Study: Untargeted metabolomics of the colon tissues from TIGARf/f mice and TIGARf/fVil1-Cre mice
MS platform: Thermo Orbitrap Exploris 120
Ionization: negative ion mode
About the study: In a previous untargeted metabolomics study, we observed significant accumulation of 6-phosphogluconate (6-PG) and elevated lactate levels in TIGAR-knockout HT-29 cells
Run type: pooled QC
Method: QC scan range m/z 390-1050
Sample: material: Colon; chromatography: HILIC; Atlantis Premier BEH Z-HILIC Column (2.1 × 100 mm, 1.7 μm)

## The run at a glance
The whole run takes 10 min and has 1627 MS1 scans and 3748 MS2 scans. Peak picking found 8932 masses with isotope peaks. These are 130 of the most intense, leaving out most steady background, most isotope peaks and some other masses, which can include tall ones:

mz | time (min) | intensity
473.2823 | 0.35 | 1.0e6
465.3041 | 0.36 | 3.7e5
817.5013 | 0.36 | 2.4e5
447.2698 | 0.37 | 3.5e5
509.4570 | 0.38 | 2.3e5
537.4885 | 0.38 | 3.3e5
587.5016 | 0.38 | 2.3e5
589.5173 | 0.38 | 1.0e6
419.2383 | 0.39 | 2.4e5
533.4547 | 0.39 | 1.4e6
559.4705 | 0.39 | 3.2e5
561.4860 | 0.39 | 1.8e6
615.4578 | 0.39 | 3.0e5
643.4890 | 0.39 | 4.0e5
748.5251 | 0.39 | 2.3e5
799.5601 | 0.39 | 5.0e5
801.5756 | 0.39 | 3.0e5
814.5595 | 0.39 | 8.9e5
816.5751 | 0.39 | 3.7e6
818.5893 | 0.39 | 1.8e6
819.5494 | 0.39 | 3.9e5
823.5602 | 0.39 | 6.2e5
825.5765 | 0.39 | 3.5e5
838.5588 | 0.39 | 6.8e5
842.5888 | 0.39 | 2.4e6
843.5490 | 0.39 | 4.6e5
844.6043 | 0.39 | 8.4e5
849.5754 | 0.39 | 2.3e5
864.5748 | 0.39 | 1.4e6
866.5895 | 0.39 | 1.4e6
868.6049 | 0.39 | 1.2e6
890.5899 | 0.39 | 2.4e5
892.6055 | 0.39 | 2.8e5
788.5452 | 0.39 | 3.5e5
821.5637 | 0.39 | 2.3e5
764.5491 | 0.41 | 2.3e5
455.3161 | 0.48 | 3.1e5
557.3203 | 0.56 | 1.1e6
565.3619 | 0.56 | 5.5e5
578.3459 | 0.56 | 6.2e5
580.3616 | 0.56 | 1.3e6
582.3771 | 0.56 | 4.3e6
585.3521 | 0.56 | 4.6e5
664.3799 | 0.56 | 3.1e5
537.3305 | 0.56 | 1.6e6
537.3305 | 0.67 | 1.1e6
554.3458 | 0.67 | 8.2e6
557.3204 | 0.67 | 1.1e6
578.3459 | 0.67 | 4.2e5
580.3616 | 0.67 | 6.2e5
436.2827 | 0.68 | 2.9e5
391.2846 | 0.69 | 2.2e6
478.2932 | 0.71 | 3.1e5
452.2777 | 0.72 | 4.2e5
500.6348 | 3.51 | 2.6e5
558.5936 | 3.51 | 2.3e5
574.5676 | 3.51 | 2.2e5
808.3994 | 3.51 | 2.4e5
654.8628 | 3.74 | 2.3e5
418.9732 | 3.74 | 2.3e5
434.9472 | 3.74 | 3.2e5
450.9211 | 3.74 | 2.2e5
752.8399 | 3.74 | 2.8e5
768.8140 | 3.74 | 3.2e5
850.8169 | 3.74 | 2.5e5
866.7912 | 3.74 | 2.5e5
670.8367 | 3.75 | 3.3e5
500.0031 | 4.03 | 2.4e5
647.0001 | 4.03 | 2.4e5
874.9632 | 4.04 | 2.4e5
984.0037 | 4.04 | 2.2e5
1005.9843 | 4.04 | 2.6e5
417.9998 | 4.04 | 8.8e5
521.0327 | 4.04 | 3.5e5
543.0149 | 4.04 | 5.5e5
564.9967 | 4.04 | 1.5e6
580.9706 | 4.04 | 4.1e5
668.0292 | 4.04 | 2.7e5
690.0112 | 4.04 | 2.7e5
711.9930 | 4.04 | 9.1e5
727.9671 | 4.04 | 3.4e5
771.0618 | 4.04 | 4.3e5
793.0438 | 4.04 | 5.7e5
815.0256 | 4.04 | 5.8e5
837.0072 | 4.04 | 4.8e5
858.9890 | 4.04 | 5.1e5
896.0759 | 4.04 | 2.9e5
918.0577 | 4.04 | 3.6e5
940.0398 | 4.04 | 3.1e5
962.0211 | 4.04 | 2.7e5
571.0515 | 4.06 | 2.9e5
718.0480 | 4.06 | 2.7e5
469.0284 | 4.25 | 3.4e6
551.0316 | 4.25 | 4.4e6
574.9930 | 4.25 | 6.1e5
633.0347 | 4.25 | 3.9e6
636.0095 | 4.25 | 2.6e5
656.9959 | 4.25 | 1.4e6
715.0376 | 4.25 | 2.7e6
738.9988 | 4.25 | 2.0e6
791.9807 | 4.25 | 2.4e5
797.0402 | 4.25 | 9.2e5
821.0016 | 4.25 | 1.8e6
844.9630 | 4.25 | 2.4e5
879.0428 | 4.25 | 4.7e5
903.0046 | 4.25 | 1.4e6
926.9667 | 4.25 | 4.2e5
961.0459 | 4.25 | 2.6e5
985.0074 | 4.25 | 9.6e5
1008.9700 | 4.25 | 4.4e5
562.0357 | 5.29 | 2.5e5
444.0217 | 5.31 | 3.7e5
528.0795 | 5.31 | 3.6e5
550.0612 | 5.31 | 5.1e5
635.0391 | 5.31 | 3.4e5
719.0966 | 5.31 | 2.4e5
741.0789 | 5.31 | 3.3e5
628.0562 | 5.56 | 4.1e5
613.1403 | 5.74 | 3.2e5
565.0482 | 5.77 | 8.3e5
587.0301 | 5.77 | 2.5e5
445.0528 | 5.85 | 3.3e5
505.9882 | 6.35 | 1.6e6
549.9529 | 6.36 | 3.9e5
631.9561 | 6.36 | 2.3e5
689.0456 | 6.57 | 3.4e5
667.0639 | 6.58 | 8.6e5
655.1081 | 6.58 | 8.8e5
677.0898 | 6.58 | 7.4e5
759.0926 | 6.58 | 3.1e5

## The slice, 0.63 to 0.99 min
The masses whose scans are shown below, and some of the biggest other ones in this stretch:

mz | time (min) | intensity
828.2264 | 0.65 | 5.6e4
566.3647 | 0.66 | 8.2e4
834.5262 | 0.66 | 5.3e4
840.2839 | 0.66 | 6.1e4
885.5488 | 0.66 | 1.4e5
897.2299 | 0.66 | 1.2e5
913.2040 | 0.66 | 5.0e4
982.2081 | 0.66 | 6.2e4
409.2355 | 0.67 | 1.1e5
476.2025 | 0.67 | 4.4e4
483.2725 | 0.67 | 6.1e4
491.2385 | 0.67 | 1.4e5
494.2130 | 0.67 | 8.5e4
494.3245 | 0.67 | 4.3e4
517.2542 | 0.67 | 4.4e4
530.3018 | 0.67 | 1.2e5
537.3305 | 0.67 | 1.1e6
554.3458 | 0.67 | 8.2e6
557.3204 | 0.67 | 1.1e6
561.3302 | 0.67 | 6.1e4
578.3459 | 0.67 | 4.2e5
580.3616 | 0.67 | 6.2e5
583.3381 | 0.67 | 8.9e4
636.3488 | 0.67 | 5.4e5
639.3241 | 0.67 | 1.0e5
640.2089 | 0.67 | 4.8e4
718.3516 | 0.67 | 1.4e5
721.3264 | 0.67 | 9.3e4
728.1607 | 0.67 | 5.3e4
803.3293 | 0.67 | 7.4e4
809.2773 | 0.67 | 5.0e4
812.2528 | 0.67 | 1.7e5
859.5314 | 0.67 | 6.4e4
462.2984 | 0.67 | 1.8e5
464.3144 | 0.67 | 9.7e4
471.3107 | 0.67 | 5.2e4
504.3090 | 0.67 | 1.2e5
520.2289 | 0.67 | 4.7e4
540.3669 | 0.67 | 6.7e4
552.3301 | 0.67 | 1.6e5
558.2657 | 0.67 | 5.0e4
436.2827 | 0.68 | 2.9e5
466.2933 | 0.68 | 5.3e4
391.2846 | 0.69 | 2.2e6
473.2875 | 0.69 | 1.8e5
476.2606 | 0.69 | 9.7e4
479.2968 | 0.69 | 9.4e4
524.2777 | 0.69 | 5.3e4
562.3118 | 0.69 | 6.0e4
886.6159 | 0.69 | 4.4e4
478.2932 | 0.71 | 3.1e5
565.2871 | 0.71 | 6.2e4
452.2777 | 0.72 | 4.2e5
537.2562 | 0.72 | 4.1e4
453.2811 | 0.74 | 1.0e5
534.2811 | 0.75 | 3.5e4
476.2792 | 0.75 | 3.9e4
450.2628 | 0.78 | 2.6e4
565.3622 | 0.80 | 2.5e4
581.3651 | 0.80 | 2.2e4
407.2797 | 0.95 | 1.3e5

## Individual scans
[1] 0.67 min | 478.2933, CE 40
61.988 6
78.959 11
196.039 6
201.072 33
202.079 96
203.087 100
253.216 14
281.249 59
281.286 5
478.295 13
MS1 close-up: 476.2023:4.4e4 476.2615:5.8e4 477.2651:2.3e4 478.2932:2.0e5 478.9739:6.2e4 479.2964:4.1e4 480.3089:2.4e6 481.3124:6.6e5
Lipid: LPE 18:1 (C23H46NO7P, [M-H]-).
Peak formulas, by exact mass: 78.959: O3P-; 196.039: C5H11NO5P-; 281.249: C18H33O2-; 281.286: C19H37O-; 478.295: precursor

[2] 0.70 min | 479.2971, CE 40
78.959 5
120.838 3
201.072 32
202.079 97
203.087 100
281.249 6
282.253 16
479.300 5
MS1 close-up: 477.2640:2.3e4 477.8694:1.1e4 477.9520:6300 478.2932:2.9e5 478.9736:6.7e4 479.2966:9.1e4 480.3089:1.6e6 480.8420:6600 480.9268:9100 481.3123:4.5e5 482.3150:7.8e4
Probably LPE 18:1, C23H46NO7P, as [M-H]-. The selected precursor is its M+1 isotope peak.

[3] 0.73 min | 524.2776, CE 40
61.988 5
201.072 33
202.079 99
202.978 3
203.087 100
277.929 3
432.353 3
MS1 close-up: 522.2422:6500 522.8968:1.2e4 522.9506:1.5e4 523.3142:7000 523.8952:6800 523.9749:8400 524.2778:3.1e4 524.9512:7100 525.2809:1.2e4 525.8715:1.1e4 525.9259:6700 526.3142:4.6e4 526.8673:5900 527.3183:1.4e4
Tentative composition C27H43NO7P-.

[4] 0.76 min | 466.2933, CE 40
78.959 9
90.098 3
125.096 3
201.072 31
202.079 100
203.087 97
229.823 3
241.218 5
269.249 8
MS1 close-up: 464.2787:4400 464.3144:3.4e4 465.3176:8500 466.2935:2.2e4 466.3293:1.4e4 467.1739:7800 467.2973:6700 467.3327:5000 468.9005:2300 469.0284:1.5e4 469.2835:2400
C22H45NO7P-; most likely C22H46NO7P as [M-H]-. No structure assigned.
Peak formulas, by exact mass: 78.959: O3P-; 241.218: C15H29O2-; 269.249: C17H33O2-

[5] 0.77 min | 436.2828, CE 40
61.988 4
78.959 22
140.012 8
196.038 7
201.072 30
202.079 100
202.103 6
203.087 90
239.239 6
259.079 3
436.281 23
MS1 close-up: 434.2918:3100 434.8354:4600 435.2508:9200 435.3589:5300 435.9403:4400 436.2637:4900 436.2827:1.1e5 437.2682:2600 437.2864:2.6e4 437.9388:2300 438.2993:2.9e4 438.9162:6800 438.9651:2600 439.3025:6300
A weak lead: LPE O-16:1, C21H44NO6P, [M-H]-.
Peak formulas, by exact mass: 78.959: O3P-; 140.012: C2H7NO4P-; 196.038: C5H11NO5P-; 239.239: C16H31O-; 436.281: precursor

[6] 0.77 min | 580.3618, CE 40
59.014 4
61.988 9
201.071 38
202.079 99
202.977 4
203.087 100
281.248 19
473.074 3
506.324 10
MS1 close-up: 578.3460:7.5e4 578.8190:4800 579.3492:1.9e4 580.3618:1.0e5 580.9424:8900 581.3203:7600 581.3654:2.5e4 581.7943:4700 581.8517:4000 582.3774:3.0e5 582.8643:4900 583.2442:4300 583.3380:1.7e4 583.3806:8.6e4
A weak lead: LPC 18:1, C26H52NO7P, [M+CH3COO]-.
Peak formulas, by exact mass: 59.014: C2H3O2-

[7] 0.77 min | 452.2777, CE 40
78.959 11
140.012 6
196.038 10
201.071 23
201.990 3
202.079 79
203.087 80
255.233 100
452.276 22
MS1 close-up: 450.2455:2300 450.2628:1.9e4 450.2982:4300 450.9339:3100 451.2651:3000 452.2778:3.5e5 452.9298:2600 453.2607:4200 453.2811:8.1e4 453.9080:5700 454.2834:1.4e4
Level 3: LPE 16:0 | C21H44NO7P | [M-H]-.
Peak formulas, by exact mass: 78.959: O3P-; 140.012: C2H7NO4P-; 196.038: C5H11NO5P-; 255.233: C16H31O2-; 452.276: precursor

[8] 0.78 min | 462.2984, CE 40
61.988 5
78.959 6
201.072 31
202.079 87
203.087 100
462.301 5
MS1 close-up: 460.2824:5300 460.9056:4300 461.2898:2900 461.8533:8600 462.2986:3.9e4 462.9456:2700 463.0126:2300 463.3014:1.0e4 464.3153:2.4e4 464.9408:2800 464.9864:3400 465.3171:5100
C23H45NO6P-; most likely C23H46NO6P as [M-H]-. No structure assigned. Class: Glycerophospholipids.
Peak formulas, by exact mass: 78.959: O3P-; 462.301: precursor

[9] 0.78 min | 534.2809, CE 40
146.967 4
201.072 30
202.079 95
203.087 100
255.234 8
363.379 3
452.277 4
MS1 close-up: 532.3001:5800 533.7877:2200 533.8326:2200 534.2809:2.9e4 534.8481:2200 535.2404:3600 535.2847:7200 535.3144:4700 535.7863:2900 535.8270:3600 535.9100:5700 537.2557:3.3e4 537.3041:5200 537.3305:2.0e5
Comes out with scan 7, and the two masses fit one molecule, C21H44NO7P, as [M-H]- there and [M-H+CH3COONa]- here. Without that clue: A weak lead: LPE 17:0, C22H46NO7P, [M-H+HCOONa]-. This ion alone may not settle the call.
Peak formulas, by exact mass: 255.234: C16H31O2-; 452.277: C19H44NNaO7P-

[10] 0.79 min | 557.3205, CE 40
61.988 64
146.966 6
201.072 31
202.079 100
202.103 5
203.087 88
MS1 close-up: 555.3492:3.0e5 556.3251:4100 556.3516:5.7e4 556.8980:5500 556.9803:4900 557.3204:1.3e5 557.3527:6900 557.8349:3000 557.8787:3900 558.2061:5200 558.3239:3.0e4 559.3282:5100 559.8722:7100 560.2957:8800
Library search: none. Candidate ion formulas, none certain: C27H49N4O4S2-, score 0.15.

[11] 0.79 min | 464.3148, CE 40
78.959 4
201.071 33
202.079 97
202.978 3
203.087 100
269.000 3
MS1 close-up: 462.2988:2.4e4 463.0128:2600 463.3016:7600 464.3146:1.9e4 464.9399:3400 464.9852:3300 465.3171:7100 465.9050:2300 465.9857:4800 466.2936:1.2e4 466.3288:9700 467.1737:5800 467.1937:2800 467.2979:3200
Ion formula C23H47NO6P-; adduct and structure open.

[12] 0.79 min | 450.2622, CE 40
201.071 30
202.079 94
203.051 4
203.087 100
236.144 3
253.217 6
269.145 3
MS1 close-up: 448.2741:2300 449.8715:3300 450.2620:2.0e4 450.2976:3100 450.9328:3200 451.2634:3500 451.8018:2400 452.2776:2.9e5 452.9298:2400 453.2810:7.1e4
Tentative composition C21H41NO7P-. Class: Glycerophospholipids.
Peak formulas, by exact mass: 253.217: C16H29O2-

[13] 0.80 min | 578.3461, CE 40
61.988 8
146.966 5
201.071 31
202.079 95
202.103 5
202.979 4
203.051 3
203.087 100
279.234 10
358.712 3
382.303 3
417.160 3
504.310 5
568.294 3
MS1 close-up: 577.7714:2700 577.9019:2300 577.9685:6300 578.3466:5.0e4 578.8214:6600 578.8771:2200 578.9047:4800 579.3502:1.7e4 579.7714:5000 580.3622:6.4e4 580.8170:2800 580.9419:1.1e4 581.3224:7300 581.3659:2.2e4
Tentative composition C28H53NO9P-. Class: Glycerophospholipids.
Peak formulas, by exact mass: 279.234: C18H31O2-; 504.310: C25H47NO7P-

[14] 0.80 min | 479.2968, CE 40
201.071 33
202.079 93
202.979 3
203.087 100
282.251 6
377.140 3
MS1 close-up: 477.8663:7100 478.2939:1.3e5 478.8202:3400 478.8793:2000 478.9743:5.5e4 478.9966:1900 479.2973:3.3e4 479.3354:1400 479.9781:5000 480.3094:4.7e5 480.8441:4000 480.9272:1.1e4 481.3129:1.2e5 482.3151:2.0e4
Probably LPE 18:1, C23H46NO7P, as [M-H]-. The selected precursor is its M+1 isotope peak. The spectrum may be mixed.

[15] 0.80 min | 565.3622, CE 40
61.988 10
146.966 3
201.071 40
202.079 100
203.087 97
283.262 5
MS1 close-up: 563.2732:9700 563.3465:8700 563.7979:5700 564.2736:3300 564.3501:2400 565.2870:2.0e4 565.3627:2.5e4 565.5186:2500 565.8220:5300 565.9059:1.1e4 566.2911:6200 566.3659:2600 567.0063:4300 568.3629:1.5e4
Tentative composition C27H54N2O8P-. The spectrum may be mixed.

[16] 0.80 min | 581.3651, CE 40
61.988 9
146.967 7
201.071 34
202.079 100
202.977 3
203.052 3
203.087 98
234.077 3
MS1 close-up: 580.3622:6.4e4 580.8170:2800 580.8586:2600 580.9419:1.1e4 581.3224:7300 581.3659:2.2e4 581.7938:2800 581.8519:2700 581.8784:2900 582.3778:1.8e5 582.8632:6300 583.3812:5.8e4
A weak lead: LPC 18:1, C26H52NO7P, [M+CH3COO]-. The selected precursor is its M+1 isotope peak. The spectrum may be mixed.

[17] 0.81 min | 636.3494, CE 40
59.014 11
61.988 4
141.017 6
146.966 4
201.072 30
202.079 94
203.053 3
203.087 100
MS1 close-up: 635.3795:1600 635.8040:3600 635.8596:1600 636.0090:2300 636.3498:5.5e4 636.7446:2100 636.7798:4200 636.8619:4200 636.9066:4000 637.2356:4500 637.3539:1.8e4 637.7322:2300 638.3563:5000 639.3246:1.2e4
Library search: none. Candidate ion formulas, none certain: C32H50N3O10-, score 0.41. Fragments with one fitting formula: 59.014 C2H3O2-.

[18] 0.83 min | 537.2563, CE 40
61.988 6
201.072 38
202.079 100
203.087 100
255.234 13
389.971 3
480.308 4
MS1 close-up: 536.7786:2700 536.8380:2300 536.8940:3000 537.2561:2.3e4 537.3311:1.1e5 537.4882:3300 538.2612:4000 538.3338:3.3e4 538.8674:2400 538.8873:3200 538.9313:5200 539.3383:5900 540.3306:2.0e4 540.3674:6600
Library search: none. Candidate ion formulas, none certain: C25H37N4O9-, score 0.36. The spectrum may be mixed.

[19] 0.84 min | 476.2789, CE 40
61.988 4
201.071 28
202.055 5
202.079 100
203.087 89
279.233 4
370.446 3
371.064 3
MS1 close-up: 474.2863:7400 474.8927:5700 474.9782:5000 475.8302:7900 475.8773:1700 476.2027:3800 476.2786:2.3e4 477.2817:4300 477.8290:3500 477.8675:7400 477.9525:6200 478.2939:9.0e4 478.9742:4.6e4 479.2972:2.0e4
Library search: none. Candidate ion formulas, none certain: C23H43NO7P-, score 0.55. The first would be C23H44NO7P as [M-H]-.

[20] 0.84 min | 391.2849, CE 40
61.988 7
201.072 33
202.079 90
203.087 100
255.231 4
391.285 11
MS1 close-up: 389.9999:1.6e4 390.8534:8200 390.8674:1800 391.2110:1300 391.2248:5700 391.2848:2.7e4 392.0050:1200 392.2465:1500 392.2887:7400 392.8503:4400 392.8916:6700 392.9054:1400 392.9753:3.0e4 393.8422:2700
Ion formula C24H39O4-; adduct and structure open. A better scan would help confirm this.

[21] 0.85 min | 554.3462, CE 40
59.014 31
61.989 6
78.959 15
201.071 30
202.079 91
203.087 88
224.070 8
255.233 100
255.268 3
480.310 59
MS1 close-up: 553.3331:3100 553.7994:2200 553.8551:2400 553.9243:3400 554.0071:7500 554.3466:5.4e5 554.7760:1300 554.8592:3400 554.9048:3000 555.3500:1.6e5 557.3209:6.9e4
Ion formula C26H53NO9P-; adduct and structure open. Class: Glycerophospholipids.
Peak formulas, by exact mass: 59.014: C2H3O2-; 78.959: O3P-; 224.070: C7H15NO5P-; 255.233: C16H31O2-; 480.310: C23H47NO7P-

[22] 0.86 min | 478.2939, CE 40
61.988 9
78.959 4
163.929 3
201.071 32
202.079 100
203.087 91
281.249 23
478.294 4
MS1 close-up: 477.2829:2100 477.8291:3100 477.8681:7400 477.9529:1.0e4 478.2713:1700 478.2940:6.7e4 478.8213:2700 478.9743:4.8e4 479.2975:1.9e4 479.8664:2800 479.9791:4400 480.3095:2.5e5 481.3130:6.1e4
Tentative composition C23H45NO7P-.
Peak formulas, by exact mass: 281.249: C18H33O2-; 478.294: precursor

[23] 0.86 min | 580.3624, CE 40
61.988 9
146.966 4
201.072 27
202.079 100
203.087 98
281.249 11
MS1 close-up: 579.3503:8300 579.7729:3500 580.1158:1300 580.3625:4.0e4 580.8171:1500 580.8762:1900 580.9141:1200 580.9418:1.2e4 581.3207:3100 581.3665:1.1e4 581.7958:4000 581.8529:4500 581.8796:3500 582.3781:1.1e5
A weak lead: LPC 18:1, C26H52NO7P, [M+CH3COO]-.
Peak formulas, by exact mass: 281.249: C18H33O2-

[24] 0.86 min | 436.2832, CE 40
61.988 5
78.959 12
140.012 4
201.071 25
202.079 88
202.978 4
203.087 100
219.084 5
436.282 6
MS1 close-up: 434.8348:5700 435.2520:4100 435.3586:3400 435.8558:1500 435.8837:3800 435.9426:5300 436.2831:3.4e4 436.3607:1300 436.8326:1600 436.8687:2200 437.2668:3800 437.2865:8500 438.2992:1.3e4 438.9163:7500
Ion formula C21H43NO6P-; adduct and structure open.

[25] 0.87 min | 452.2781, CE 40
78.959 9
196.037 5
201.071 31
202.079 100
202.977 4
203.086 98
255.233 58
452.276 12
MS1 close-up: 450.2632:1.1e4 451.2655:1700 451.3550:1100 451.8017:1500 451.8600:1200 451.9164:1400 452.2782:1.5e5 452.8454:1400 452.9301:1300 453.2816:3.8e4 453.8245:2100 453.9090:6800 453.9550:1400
lysophosphatidylethanolamine; LPE 16:0; C21H44NO7P; [M-H]-.
Peak formulas, by exact mass: 78.959: O3P-; 196.037: C5H11NO5P-; 255.233: C16H31O2-; 452.276: precursor

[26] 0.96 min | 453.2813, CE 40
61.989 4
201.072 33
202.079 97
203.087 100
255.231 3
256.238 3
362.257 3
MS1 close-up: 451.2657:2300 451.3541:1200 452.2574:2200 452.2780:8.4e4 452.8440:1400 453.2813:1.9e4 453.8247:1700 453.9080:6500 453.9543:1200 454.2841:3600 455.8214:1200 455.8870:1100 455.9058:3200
Ion formula C21H43NO7P-; adduct and structure open. Class: Glycerophospholipids. The selected precursor is its M+1 isotope peak.

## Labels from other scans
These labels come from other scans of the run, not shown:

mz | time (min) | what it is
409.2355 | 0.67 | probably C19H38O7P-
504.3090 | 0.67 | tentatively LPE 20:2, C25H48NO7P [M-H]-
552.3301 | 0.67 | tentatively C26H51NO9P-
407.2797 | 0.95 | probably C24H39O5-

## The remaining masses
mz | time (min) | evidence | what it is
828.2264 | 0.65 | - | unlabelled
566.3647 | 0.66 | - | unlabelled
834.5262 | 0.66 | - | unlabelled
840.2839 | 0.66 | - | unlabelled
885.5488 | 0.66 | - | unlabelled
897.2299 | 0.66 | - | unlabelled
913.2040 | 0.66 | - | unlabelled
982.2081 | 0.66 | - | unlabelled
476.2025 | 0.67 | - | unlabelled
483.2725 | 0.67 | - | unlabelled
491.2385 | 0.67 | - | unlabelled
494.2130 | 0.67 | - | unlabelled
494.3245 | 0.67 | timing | probably [M-H]- of the molecule that gives 554.3458 (C24H50NO7P)
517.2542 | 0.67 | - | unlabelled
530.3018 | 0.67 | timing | probably [M+Cl]- of the molecule that gives 554.3458 (C24H50NO7P)
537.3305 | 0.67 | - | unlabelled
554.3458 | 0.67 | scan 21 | C26H53NO9P-, which with 494.3245, 530.3018, 557.3204 and 562.3118 fits [M+CH3COO]- of C24H50NO7P
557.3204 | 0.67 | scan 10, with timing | probably [M+NO3]- of the molecule that gives 554.3458 (C24H50NO7P)
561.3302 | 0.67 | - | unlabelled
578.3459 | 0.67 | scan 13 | tentatively C28H53NO9P-
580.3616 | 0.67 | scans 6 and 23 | tentatively LPC 18:1, C26H52NO7P [M+CH3COO]-
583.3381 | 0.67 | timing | probably [M+NO3]- of the molecule that gives 580.3616 (tentatively LPC 18:1)
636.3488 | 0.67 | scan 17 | unlabelled
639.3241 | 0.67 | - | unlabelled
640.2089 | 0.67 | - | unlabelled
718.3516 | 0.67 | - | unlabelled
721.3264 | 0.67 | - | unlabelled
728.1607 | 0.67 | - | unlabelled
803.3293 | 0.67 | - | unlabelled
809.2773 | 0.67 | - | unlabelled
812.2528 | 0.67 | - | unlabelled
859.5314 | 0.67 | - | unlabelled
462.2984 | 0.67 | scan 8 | probably C23H46NO6P [M-H]-
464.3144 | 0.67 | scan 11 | probably C23H47NO6P-
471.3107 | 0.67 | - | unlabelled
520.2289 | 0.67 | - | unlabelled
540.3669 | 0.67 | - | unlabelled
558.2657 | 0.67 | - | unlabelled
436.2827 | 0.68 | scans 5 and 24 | tentatively LPE O-16:1, C21H44NO6P [M-H]-
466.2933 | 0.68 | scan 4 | probably C22H46NO7P [M-H]-
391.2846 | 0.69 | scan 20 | probably C24H39O4-
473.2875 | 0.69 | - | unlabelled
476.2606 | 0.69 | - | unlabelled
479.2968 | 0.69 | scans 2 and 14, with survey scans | probably an isotope peak of 478.2932
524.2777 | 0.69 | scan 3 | tentatively C27H43NO7P-
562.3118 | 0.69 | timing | probably [M-H+HCOONa]- of the molecule that gives 554.3458 (C24H50NO7P)
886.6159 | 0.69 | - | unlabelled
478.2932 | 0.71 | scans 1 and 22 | LPE 18:1, C23H46NO7P [M-H]-
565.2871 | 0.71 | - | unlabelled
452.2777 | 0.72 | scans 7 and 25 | LPE 16:0, C21H44NO7P [M-H]-
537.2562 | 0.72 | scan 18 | unlabelled
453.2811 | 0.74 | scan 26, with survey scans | probably an isotope peak of 452.2777
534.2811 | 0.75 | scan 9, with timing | tentatively LPE 17:0, C22H46NO7P [M-H+HCOONa]-, though it may just be [M-H+CH3COONa]- of the molecule that gives 452.2777 (LPE 16:0)
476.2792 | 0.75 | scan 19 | unlabelled
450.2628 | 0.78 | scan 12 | tentatively C21H41NO7P-
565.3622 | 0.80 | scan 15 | tentatively C27H54N2O8P- (the spectrum may be mixed)
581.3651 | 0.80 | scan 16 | perhaps an isotope peak of C28H55NO9P-

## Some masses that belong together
- At 0.67 min, 2 masses probably come from one molecule, tentatively LPC 18:1 (C26H52NO7P): 580.3616 [M+CH3COO]- and 583.3381 [M+NO3]-.
- At 0.67 min, 5 masses probably come from one molecule, C24H50NO7P: 554.3458 [M+CH3COO]-, 494.3245 [M-H]-, 530.3018 [M+Cl]-, 557.3204 [M+NO3]- and 562.3118 [M-H+HCOONa]-.